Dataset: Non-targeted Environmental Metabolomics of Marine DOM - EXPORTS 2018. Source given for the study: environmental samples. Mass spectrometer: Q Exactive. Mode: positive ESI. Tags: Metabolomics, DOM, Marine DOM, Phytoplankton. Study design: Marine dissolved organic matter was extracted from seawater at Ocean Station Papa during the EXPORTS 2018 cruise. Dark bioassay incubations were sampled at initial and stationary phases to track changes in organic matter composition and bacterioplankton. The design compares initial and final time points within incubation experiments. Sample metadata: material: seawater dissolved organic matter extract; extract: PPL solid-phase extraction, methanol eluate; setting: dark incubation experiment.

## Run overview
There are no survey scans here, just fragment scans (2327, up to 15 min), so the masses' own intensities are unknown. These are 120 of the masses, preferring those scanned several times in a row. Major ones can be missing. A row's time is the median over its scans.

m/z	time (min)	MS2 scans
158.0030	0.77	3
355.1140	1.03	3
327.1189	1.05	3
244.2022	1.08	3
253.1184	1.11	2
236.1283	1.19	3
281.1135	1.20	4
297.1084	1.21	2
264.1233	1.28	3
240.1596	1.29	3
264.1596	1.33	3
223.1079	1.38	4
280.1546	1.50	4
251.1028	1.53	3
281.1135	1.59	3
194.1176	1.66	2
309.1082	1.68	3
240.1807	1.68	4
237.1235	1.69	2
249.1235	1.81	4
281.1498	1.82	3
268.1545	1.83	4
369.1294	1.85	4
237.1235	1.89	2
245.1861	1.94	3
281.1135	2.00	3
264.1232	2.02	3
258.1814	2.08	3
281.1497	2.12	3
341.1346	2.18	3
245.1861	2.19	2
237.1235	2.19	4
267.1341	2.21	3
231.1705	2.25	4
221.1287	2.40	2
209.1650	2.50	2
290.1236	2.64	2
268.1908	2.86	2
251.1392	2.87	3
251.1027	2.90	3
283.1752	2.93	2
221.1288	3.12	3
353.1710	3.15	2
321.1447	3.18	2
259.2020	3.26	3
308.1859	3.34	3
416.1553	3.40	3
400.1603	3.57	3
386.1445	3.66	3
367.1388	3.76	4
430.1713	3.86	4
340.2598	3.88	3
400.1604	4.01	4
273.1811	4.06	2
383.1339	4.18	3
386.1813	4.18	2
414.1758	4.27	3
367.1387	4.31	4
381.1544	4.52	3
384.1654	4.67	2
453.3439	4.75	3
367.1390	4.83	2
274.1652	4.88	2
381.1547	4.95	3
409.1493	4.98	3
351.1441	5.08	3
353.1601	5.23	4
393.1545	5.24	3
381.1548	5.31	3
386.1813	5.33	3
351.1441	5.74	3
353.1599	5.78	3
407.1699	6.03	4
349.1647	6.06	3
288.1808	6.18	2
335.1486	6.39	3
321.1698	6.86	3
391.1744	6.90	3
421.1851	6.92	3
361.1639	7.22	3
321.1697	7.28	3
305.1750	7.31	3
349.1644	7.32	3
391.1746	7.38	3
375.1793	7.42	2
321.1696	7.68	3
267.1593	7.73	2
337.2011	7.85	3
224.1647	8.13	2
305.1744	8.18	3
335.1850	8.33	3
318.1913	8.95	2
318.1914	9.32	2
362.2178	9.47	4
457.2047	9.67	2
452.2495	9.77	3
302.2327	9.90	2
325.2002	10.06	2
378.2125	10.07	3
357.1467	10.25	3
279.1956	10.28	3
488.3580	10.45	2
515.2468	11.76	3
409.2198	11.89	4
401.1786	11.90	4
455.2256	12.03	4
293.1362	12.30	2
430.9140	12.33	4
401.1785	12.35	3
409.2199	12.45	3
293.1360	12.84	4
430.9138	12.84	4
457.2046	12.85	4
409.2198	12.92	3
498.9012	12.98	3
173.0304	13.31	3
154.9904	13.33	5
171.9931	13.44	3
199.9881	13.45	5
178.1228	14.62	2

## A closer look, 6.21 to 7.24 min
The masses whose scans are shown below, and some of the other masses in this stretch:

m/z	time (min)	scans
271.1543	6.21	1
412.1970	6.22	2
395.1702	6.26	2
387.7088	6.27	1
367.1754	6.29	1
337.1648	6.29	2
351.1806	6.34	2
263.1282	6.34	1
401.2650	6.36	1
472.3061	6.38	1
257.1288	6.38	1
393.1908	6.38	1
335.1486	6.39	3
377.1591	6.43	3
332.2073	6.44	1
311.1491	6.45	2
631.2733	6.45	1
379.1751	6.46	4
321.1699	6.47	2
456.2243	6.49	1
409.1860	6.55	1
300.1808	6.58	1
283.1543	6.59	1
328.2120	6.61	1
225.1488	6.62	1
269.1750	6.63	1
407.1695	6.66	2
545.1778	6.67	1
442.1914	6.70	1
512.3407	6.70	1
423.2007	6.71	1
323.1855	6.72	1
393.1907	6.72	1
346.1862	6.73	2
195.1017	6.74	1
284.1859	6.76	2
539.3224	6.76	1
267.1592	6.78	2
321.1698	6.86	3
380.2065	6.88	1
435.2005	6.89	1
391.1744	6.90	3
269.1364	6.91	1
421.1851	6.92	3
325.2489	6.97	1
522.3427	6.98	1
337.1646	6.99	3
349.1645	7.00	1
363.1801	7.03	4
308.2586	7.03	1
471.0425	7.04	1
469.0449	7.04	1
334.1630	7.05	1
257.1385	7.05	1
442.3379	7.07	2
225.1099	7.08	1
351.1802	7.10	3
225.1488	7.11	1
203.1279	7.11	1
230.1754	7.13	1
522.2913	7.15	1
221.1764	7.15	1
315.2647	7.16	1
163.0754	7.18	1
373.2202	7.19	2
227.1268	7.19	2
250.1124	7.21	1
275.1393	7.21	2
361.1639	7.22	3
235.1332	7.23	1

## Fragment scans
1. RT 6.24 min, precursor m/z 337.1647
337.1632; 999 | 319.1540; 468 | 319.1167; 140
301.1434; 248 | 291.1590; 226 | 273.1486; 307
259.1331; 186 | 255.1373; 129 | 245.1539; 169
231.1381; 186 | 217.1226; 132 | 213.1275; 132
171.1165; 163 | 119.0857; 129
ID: Likely formula C18H24O6 ([M+H]+, ion C18H25O6+).
Assigned peaks:
119.0857: C9H11+
171.1165: C13H15+
213.1275: C15H17O+
217.1226: C14H17O2+
231.1381: C15H19O2+
245.1539: C16H21O2+ (loss of C2H4O4)
255.1373: C17H19O2+
259.1331: C16H19O3+ (loss of C2H6O3)
273.1486: C17H21O3+ (loss of CH2O2 + H2O)
291.1590: C17H23O4+ (loss of CH2O2)
301.1434: C18H21O4+ (loss of 2 H2O)
319.1540: C18H23O5+ (loss of H2O)
337.1632: C18H25O6+ precursor

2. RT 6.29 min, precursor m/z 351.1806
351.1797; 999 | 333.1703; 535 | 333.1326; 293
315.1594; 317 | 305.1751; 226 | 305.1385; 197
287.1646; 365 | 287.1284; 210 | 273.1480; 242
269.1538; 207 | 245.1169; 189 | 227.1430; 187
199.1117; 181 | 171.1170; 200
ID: Likely formula C19H26O6 ([M+H]+, ion C19H27O6+).
Assigned peaks:
171.1170: C13H15+
199.1117: C14H15O+
227.1430: C16H19O+
245.1169: C15H17O3+
269.1538: C18H21O2+
273.1480: C17H21O3+ (loss of C2H6O3)
287.1284: C17H19O4+
287.1646: C18H23O3+ (loss of CH2O2 + H2O)
305.1385: C17H21O5+ (loss of C2H6O)
305.1751: C18H25O4+ (loss of CH2O2)
315.1594: C19H23O4+ (loss of 2 H2O)
333.1703: C19H25O5+ (loss of H2O)
351.1797: C19H27O6+ precursor

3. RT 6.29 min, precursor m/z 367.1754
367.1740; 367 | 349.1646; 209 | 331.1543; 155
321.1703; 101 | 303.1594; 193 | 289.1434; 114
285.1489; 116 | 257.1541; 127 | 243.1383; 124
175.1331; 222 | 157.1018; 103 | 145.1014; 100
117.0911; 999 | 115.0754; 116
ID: Likely formula C19H26O7 ([M+H]+, ion C19H27O7+).
Assigned peaks:
115.0754: C6H11O2+
117.0911: C6H13O2+
145.1014: C11H13+
157.1018: C12H13+
175.1331: C9H19O3+
243.1383: C16H19O2+
257.1541: C17H21O2+
285.1489: C18H21O3+
289.1434: C17H21O4+ (loss of C2H6O3)
303.1594: C18H23O4+ (loss of CH2O2 + H2O)
321.1703: C18H25O5+ (loss of CH2O2)
331.1543: C19H23O5+ (loss of 2 H2O)
349.1646: C19H25O6+ (loss of H2O)
367.1740: C19H27O7+ precursor

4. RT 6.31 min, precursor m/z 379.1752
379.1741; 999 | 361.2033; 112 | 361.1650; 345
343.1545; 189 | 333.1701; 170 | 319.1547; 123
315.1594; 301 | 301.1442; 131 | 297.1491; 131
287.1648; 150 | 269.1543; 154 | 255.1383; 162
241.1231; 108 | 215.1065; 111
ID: Likely formula C20H26O7 ([M+H]+, ion C20H27O7+).
Assigned peaks:
215.1065: C14H15O2+
241.1231: C16H17O2+
255.1383: C17H19O2+
269.1543: C18H21O2+
287.1648: C18H23O3+ (loss of C2H4O4)
297.1491: C19H21O3+
301.1442: C18H21O4+ (loss of C2H6O3)
315.1594: C19H23O4+ (loss of CH2O2 + H2O)
319.1547: C18H23O5+ (loss of C2H4O2)
333.1701: C19H25O5+ (loss of CH2O2)
343.1545: C20H23O5+ (loss of 2 H2O)
361.1650: C20H25O6+ (loss of H2O)
379.1741: C20H27O7+ precursor

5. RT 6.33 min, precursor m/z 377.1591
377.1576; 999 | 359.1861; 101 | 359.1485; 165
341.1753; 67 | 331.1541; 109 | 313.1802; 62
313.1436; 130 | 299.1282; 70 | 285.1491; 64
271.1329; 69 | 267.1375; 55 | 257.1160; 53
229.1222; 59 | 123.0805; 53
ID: The ion is C20H25O7+.
Assigned peaks:
229.1222: C15H17O2+
267.1375: C18H19O2+
271.1329: C17H19O3+
285.1491: C18H21O3+ (loss of C2H4O4)
299.1282: C18H19O4+ (loss of C2H6O3)
313.1436: C19H21O4+ (loss of CH2O2 + H2O)
331.1541: C19H23O5+ (loss of CH2O2)
359.1485: C20H23O6+ (loss of H2O)
377.1576: C20H25O7+ precursor

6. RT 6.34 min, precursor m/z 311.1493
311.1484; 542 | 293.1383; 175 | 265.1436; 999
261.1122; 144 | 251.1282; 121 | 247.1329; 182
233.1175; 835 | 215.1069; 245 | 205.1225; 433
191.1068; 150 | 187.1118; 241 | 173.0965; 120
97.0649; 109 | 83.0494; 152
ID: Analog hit: a known compound | COC(=O)C1=CC(O)C23OOC1CC2(C)CCC3C(C)C | [M+H]+ | delta +13.9793 | +O -H2. Formula C16H22O6, [M+H]+. The link is tentative.
Assigned peaks:
83.0494: C5H7O+
97.0649: C6H9O+
173.0965: C12H13O+
187.1118: C13H15O+
191.1068: C12H15O2+
205.1225: C13H17O2+
215.1069: C14H15O2+
233.1175: C14H17O3+ (loss of C2H6O3)
247.1329: C15H19O3+ (loss of CH2O2 + H2O)
261.1122: C15H17O4+
265.1436: C15H21O4+ (loss of CH2O2)
293.1383: C16H21O5+ (loss of H2O)
311.1484: C16H23O6+ precursor

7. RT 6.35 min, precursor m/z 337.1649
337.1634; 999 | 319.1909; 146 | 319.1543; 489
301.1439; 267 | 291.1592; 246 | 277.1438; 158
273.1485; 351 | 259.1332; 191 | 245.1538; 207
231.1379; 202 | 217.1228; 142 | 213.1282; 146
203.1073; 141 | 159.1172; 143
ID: Likely formula C18H24O6 ([M+H]+, ion C18H25O6+).
Assigned peaks:
159.1172: C12H15+
203.1073: C13H15O2+
213.1282: C15H17O+
217.1228: C14H17O2+
231.1379: C15H19O2+
245.1538: C16H21O2+ (loss of C2H4O4)
259.1332: C16H19O3+ (loss of C2H6O3)
273.1485: C17H21O3+ (loss of CH2O2 + H2O)
277.1438: C16H21O4+ (loss of C2H4O2)
291.1592: C17H23O4+ (loss of CH2O2)
301.1439: C18H21O4+ (loss of 2 H2O)
319.1543: C18H23O5+ (loss of H2O)
337.1634: C18H25O6+ precursor

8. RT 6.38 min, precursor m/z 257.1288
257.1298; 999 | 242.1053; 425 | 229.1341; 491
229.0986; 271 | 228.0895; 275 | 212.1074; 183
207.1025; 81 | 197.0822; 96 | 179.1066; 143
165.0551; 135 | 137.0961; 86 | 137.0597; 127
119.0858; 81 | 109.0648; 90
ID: The ion is C15H17N2O2+.
Assigned peaks:
109.0648: C7H9O+
119.0858: C9H11+
137.0597: C8H9O2+
137.0961: C9H13O+
179.1066: C11H15O2+ (loss of C4H2N2)
212.1074: C14H14NO+ (loss of CH3NO)
228.0895: C13H12N2O2+•
229.1341: C14H17N2O+ (loss of CO)
242.1053: C14H14N2O2+•
257.1298: C15H17N2O2+ precursor

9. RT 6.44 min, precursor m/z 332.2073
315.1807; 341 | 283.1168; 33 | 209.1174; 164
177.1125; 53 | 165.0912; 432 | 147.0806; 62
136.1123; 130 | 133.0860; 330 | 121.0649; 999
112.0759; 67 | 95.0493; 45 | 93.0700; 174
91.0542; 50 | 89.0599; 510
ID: The ion is C16H30NO6+. Likely class: Phenol ethers.
Assigned peaks:
89.0599: C4H9O2+
91.0542: C7H7+
93.0700: C7H9+
95.0493: C6H7O+
121.0649: C8H9O+
133.0860: C6H13O3+
147.0806: C10H11O+
165.0912: C10H13O2+
177.1125: C8H17O4+
315.1807: C16H27O6+ (loss of NH3)

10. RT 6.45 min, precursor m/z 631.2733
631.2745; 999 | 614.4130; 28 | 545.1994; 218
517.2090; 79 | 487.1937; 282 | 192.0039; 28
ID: The ion is C31H44NaO12+.
Assigned peaks:
487.1937: C24H32NaO9+
545.1994: C26H34NaO11+ (loss of C5H10O)
631.2745: C31H44NaO12+ precursor

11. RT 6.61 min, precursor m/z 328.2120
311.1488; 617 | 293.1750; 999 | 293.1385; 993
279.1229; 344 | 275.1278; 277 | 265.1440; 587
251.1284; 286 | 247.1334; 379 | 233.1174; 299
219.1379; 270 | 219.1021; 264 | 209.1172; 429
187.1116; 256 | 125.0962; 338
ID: Likely formula C17H26O5 ([M+NH4]+, ion C17H30NO5+).
Assigned peaks:
125.0962: C8H13O+
209.1172: C12H17O3+
219.1379: C14H19O2+
233.1174: C14H17O3+
247.1334: C15H19O3+
251.1284: C14H19O4+
265.1440: C15H21O4+
293.1750: C17H25O4+ (loss of H2O + NH3)

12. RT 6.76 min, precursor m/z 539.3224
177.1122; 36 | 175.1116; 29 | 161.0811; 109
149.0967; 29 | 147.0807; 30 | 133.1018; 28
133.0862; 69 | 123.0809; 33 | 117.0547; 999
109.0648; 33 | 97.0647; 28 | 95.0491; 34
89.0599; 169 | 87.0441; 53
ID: Tentative formulas, best first: C29H47O9+ 0.74. If C29H47O9+: assigned ions: 161.0811 C7H13O4+, 133.0862 C6H13O3+, 117.0547 C5H9O3+, 89.0599 C4H9O2+, 87.0441 C4H7O2+.

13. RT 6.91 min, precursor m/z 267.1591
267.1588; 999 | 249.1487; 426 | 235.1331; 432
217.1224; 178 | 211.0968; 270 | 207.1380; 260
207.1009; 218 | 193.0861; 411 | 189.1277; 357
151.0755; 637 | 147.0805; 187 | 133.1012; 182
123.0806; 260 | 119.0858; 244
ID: Likely formula C15H22O4 ([M+H]+, ion C15H23O4+).
Assigned peaks:
119.0858: C9H11+
133.1012: C10H13+
147.0805: C10H11O+
151.0755: C9H11O2+
189.1277: C13H17O+ (loss of C2H6O3)
193.0861: C11H13O3+ (loss of C4H10O)
207.1009: C12H15O3+ (loss of C3H8O)
207.1380: C13H19O2+ (loss of C2H4O2)
211.0968: C11H15O4+ (loss of C4H8)
217.1224: C14H17O2+
235.1331: C14H19O3+ (loss of CH4O)
249.1487: C15H21O3+ (loss of H2O)
267.1588: C15H23O4+ precursor

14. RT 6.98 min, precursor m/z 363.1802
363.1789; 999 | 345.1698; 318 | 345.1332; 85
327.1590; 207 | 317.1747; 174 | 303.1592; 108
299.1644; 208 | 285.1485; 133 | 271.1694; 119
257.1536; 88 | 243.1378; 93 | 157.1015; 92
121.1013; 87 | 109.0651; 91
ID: Likely formula C20H26O6 ([M+H]+, ion C20H27O6+).
Assigned peaks:
109.0651: C7H9O+
121.1013: C9H13+
157.1015: C12H13+
243.1378: C16H19O2+
257.1536: C17H21O2+
271.1694: C18H23O2+ (loss of C2H4O4)
285.1485: C18H21O3+ (loss of C2H6O3)
299.1644: C19H23O3+ (loss of CH2O2 + H2O)
303.1592: C18H23O4+ (loss of C2H4O2)
317.1747: C19H25O4+ (loss of CH2O2)
327.1590: C20H23O4+ (loss of 2 H2O)
345.1698: C20H25O5+ (loss of H2O)
363.1789: C20H27O6+ precursor

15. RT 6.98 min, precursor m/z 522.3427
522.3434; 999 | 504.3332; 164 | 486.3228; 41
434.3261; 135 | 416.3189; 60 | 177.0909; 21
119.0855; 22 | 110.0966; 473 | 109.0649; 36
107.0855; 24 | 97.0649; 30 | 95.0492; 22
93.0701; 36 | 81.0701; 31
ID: The ion is C29H48NO7+.
Assigned peaks:
81.0701: C6H9+
93.0701: C7H9+
95.0492: C6H7O+
97.0649: C6H9O+
107.0855: C8H11+
109.0649: C7H9O+
110.0966: C7H12N+
119.0855: C9H11+
177.0909: C11H13O2+
434.3261: C26H44NO4+ (loss of C3H4O3)
486.3228: C29H44NO5+ (loss of 2 H2O)
504.3332: C29H46NO6+ (loss of H2O)
522.3434: C29H48NO7+ precursor

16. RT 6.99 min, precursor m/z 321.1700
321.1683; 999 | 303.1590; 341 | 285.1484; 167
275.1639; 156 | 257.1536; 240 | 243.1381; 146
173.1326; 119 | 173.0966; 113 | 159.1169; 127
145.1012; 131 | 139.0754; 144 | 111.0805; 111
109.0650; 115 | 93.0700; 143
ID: Likely formula C18H24O5 ([M+H]+, ion C18H25O5+).
Assigned peaks:
93.0700: C7H9+
109.0650: C7H9O+
111.0805: C7H11O+
139.0754: C8H11O2+
145.1012: C11H13+
159.1169: C12H15+
173.0966: C12H13O+
173.1326: C13H17+
243.1381: C16H19O2+ (loss of C2H6O3)
257.1536: C17H21O2+ (loss of CH2O2 + H2O)
275.1639: C17H23O3+ (loss of CH2O2)
285.1484: C18H21O3+ (loss of 2 H2O)
303.1590: C18H23O4+ (loss of H2O)
321.1683: C18H25O5+ precursor

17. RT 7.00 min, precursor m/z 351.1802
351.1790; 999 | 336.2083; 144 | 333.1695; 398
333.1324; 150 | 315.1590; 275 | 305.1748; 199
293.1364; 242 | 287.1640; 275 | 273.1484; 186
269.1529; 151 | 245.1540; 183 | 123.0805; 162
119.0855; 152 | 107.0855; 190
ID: Likely formula C19H26O6 ([M+H]+, ion C19H27O6+).
Assigned peaks:
107.0855: C8H11+
119.0855: C9H11+
245.1540: C16H21O2+
269.1529: C18H21O2+
273.1484: C17H21O3+ (loss of C2H6O3)
287.1640: C18H23O3+ (loss of CH2O2 + H2O)
305.1748: C18H25O4+ (loss of CH2O2)
315.1590: C19H23O4+ (loss of 2 H2O)
333.1695: C19H25O5+ (loss of H2O)
351.1790: C19H27O6+ precursor

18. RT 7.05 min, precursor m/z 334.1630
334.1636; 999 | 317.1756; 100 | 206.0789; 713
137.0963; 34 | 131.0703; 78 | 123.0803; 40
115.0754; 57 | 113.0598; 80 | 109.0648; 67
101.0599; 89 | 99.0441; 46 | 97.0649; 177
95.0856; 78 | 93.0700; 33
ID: The ion is C16H25NNaO5+. Another ion of the same compound would help confirm this.
Assigned peaks:
93.0700: C7H9+
95.0856: C7H11+
97.0649: C6H9O+
99.0441: C5H7O2+
101.0599: C5H9O2+
109.0648: C7H9O+
113.0598: C6H9O2+
115.0754: C6H11O2+
131.0703: C6H11O3+
137.0963: C9H13O+
206.0789: C9H13NNaO3+
334.1636: C16H25NNaO5+ precursor

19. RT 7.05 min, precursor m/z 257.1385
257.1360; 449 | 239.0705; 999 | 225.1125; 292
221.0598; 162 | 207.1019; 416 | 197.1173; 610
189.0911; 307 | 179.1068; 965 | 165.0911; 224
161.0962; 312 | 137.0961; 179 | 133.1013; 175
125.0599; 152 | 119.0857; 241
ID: Likely formula C13H20O5 ([M+H]+, ion C13H21O5+).
Assigned peaks:
119.0857: C9H11+
125.0599: C7H9O2+
133.1013: C10H13+
137.0961: C9H13O+
161.0962: C11H13O+
165.0911: C10H13O2+ (loss of C3H8O3)
179.1068: C11H15O2+ (loss of C2H6O3)
189.0911: C12H13O2+
197.1173: C11H17O3+ (loss of C2H4O2)
207.1019: C12H15O3+
225.1125: C12H17O4+ (loss of CH4O)
257.1360: C13H21O5+ precursor

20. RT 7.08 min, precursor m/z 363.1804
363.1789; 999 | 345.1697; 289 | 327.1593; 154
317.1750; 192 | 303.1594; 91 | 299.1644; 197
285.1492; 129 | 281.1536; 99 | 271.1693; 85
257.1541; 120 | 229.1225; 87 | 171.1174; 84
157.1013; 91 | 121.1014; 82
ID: Likely formula C20H26O6 ([M+H]+, ion C20H27O6+).
Assigned peaks:
121.1014: C9H13+
157.1013: C12H13+
171.1174: C13H15+
229.1225: C15H17O2+
257.1541: C17H21O2+
271.1693: C18H23O2+ (loss of C2H4O4)
281.1536: C19H21O2+
285.1492: C18H21O3+ (loss of C2H6O3)
299.1644: C19H23O3+ (loss of CH2O2 + H2O)
303.1594: C18H23O4+ (loss of C2H4O2)
317.1750: C19H25O4+ (loss of CH2O2)
327.1593: C20H23O4+ (loss of 2 H2O)
345.1697: C20H25O5+ (loss of H2O)
363.1789: C20H27O6+ precursor

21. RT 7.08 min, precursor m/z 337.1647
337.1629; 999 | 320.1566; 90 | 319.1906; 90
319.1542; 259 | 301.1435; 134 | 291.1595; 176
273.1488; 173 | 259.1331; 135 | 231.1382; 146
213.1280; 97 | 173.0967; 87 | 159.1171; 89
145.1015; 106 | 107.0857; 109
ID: Likely formula C18H24O6 ([M+H]+, ion C18H25O6+).
Assigned peaks:
107.0857: C8H11+
145.1015: C11H13+
159.1171: C12H15+
173.0967: C12H13O+
213.1280: C15H17O+
231.1382: C15H19O2+
259.1331: C16H19O3+ (loss of C2H6O3)
273.1488: C17H21O3+ (loss of CH2O2 + H2O)
291.1595: C17H23O4+ (loss of CH2O2)
301.1435: C18H21O4+ (loss of 2 H2O)
319.1542: C18H23O5+ (loss of H2O)
337.1629: C18H25O6+ precursor

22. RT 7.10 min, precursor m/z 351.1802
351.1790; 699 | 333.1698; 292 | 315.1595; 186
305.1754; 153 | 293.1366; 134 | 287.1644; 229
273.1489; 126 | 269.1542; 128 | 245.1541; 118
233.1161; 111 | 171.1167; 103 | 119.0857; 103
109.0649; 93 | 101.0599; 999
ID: Likely formula C19H26O6 ([M+H]+, ion C19H27O6+).
Assigned peaks:
101.0599: C5H9O2+
109.0649: C7H9O+
119.0857: C9H11+
171.1167: C13H15+
245.1541: C16H21O2+
269.1542: C18H21O2+
273.1489: C17H21O3+ (loss of C2H6O3)
287.1644: C18H23O3+ (loss of CH2O2 + H2O)
305.1754: C18H25O4+ (loss of CH2O2)
315.1595: C19H23O4+ (loss of 2 H2O)
333.1698: C19H25O5+ (loss of H2O)
351.1790: C19H27O6+ precursor

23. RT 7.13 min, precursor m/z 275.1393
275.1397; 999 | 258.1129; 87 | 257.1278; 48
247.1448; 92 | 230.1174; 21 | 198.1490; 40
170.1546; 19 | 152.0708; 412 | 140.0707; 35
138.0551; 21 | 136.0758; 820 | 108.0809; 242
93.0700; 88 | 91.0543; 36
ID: Likely formula C15H18N2O3 ([M+H]+, ion C15H19N2O3+).
Assigned peaks:
91.0543: C7H7+
93.0700: C7H9+
108.0809: C7H10N+
136.0758: C8H10NO+
140.0707: C7H10NO2+
152.0708: C8H10NO2+
247.1448: C14H19N2O2+ (loss of CO)
257.1278: C15H17N2O2+ (loss of H2O)
258.1129: C15H16NO3+ (loss of NH3)
275.1397: C15H19N2O3+ precursor

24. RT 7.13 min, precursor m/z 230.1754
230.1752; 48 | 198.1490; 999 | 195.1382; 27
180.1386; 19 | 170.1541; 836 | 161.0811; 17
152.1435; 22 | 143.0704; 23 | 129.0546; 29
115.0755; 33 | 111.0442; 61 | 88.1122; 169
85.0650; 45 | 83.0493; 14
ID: Likely formula C12H23NO3 ([M+H]+, ion C12H24NO3+). Likely class: Fatty Acyls.
Assigned peaks:
85.0650: C5H9O+
88.1122: C5H14N+
111.0442: C6H7O2+
170.1541: C10H20NO+ (loss of C2H4O2)
198.1490: C11H20NO2+ (loss of CH4O)
230.1752: C12H24NO3+ precursor

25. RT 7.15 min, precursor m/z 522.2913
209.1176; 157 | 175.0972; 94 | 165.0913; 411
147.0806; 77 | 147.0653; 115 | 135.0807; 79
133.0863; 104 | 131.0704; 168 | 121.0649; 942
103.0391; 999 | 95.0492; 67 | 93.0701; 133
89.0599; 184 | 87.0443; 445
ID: Likely formula C24H40O11 ([M+NH4]+, ion C24H44NO11+). Likely class: Phenol ethers.
Possible structures for C24H40O11 [M+NH4]+ (probability):
O=C(O)COCCOCCOCCOCCOCCOCCOCCOCCOc1ccccc1: 0.27
none of these: 0.73
Assigned peaks:
87.0443: C4H7O2+
89.0599: C4H9O2+
93.0701: C7H9+
95.0492: C6H7O+
103.0391: C4H7O3+
121.0649: C8H9O+
131.0704: C6H11O3+
133.0863: C6H13O3+
135.0807: C9H11O+
147.0653: C6H11O4+
147.0806: C10H11O+
165.0913: C10H13O2+
175.0972: C8H15O4+
209.1176: C12H17O3+

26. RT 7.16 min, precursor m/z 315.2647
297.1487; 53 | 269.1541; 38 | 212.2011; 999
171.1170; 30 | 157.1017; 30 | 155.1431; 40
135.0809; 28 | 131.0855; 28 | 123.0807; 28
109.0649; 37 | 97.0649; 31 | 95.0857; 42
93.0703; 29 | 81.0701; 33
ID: The ion is C17H35N2O3+. Likely class: Carboxylic acids and derivatives.
Assigned peaks:
95.0857: C7H11+
212.2011: C13H26NO+

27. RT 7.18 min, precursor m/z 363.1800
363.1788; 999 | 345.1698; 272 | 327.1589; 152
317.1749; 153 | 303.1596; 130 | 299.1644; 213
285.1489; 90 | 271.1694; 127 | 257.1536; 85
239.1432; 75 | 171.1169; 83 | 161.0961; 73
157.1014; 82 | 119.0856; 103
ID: Likely formula C20H26O6 ([M+H]+, ion C20H27O6+).
Assigned peaks:
119.0856: C9H11+
157.1014: C12H13+
161.0961: C11H13O+
171.1169: C13H15+
239.1432: C17H19O+
257.1536: C17H21O2+
271.1694: C18H23O2+ (loss of C2H4O4)
285.1489: C18H21O3+ (loss of C2H6O3)
299.1644: C19H23O3+ (loss of CH2O2 + H2O)
303.1596: C18H23O4+ (loss of C2H4O2)
317.1749: C19H25O4+ (loss of CH2O2)
327.1589: C20H23O4+ (loss of 2 H2O)
345.1698: C20H25O5+ (loss of H2O)
363.1788: C20H27O6+ precursor

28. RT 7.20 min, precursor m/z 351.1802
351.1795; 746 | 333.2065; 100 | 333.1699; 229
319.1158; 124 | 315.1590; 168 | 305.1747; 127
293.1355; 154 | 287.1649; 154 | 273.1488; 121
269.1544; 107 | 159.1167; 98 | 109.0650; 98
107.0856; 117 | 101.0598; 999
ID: Likely formula C19H26O6 ([M+H]+, ion C19H27O6+).
Assigned peaks:
101.0598: C5H9O2+
107.0856: C8H11+
109.0650: C7H9O+
159.1167: C12H15+
269.1544: C18H21O2+
273.1488: C17H21O3+ (loss of C2H6O3)
287.1649: C18H23O3+ (loss of CH2O2 + H2O)
305.1747: C18H25O4+ (loss of CH2O2)
315.1590: C19H23O4+ (loss of 2 H2O)
333.1699: C19H25O5+ (loss of H2O)
351.1795: C19H27O6+ precursor

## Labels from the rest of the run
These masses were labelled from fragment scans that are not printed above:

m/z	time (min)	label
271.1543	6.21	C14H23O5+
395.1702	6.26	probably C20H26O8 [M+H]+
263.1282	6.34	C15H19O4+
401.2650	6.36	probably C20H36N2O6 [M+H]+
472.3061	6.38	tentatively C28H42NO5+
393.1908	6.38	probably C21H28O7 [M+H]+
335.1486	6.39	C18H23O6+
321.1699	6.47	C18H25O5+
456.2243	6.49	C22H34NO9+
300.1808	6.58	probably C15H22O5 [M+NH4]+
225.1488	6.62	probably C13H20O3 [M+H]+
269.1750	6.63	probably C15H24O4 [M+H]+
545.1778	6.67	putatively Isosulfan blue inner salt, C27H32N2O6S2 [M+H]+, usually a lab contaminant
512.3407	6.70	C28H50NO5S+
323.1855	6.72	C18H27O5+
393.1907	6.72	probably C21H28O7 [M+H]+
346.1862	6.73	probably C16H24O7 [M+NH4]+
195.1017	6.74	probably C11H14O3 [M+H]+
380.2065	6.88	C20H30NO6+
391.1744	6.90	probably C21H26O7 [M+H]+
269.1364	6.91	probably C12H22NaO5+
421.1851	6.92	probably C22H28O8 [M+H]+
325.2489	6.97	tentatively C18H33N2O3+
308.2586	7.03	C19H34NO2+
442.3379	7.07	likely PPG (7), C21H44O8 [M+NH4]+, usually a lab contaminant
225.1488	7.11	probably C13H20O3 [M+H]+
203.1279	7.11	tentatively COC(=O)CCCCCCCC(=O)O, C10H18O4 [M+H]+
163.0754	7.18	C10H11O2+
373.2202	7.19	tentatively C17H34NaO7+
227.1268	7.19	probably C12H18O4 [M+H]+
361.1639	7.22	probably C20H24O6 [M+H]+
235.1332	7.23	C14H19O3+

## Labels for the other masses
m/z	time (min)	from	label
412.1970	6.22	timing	probably [M+NH4]+ of the molecule that gives 395.1702 (C20H26O8)
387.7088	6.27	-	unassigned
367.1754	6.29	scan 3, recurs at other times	probably C19H26O7 [M+H]+ (perhaps background, or a peak's tail)
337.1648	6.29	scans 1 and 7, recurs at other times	probably C18H24O6 [M+H]+ (perhaps background, or a peak's tail)
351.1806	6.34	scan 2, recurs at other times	probably C19H26O6 [M+H]+ (perhaps background, or a peak's tail)
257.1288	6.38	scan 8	C15H17N2O2+
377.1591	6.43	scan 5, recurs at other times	C20H25O7+ (perhaps background, or a peak's tail)
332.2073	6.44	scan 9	C16H30NO6+
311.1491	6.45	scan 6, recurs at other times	probably C16H22O6 [M+H]+ (perhaps background, or a peak's tail)
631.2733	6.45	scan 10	C31H44NaO12+
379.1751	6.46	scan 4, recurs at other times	probably C20H26O7 [M+H]+ (perhaps background, or a peak's tail)
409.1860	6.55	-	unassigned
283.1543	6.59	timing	probably [M+H]+ of the molecule that gives 300.1808 (C15H22O5)
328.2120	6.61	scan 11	probably C17H26O5 [M+NH4]+
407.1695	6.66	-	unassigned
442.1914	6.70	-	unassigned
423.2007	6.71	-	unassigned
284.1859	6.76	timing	probably [M+NH4]+ of the molecule that gives 267.1592 (C15H22O4)
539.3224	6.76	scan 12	unassigned
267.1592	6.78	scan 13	probably C15H22O4 [M+H]+
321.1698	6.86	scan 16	probably C18H24O5 [M+H]+
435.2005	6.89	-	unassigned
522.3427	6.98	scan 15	C29H48NO7+
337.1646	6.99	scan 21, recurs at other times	probably C18H24O6 [M+H]+ (perhaps background, or a peak's tail)
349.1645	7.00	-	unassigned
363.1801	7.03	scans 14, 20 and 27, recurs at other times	probably C20H26O6 [M+H]+ (perhaps background, or a peak's tail)
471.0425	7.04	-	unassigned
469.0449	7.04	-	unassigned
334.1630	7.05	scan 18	probably C16H25NNaO5+
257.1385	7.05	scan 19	probably C13H20O5 [M+H]+
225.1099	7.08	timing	probably [M+Na]+ of the molecule that gives 203.1279 (tentatively COC(=O)CCCCCCCC(=O)O)
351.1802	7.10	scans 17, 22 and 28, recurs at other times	probably C19H26O6 [M+H]+ (perhaps background, or a peak's tail)
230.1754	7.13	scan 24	probably C12H23NO3 [M+H]+
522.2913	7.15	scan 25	probably C24H40O11 [M+NH4]+
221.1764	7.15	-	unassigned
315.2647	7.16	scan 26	C17H35N2O3+
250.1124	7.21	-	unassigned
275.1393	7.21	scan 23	probably C15H18N2O3 [M+H]+

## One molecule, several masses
- At 6.26 min, 2 masses probably come from one molecule, C20H26O8: 395.1702 [M+H]+ and 412.1970 [M+NH4]+.
- At 6.58 min, 2 masses probably come from one molecule, C15H22O5: 300.1808 [M+NH4]+ and 283.1543 [M+H]+.
- At 6.78 min, 2 masses probably come from one molecule, C15H22O4: 267.1592 [M+H]+ and 284.1859 [M+NH4]+.
- At 7.11 min, 2 masses probably come from one molecule, tentatively COC(=O)CCCCCCCC(=O)O (C10H18O4): 203.1279 [M+H]+ and 225.1099 [M+Na]+.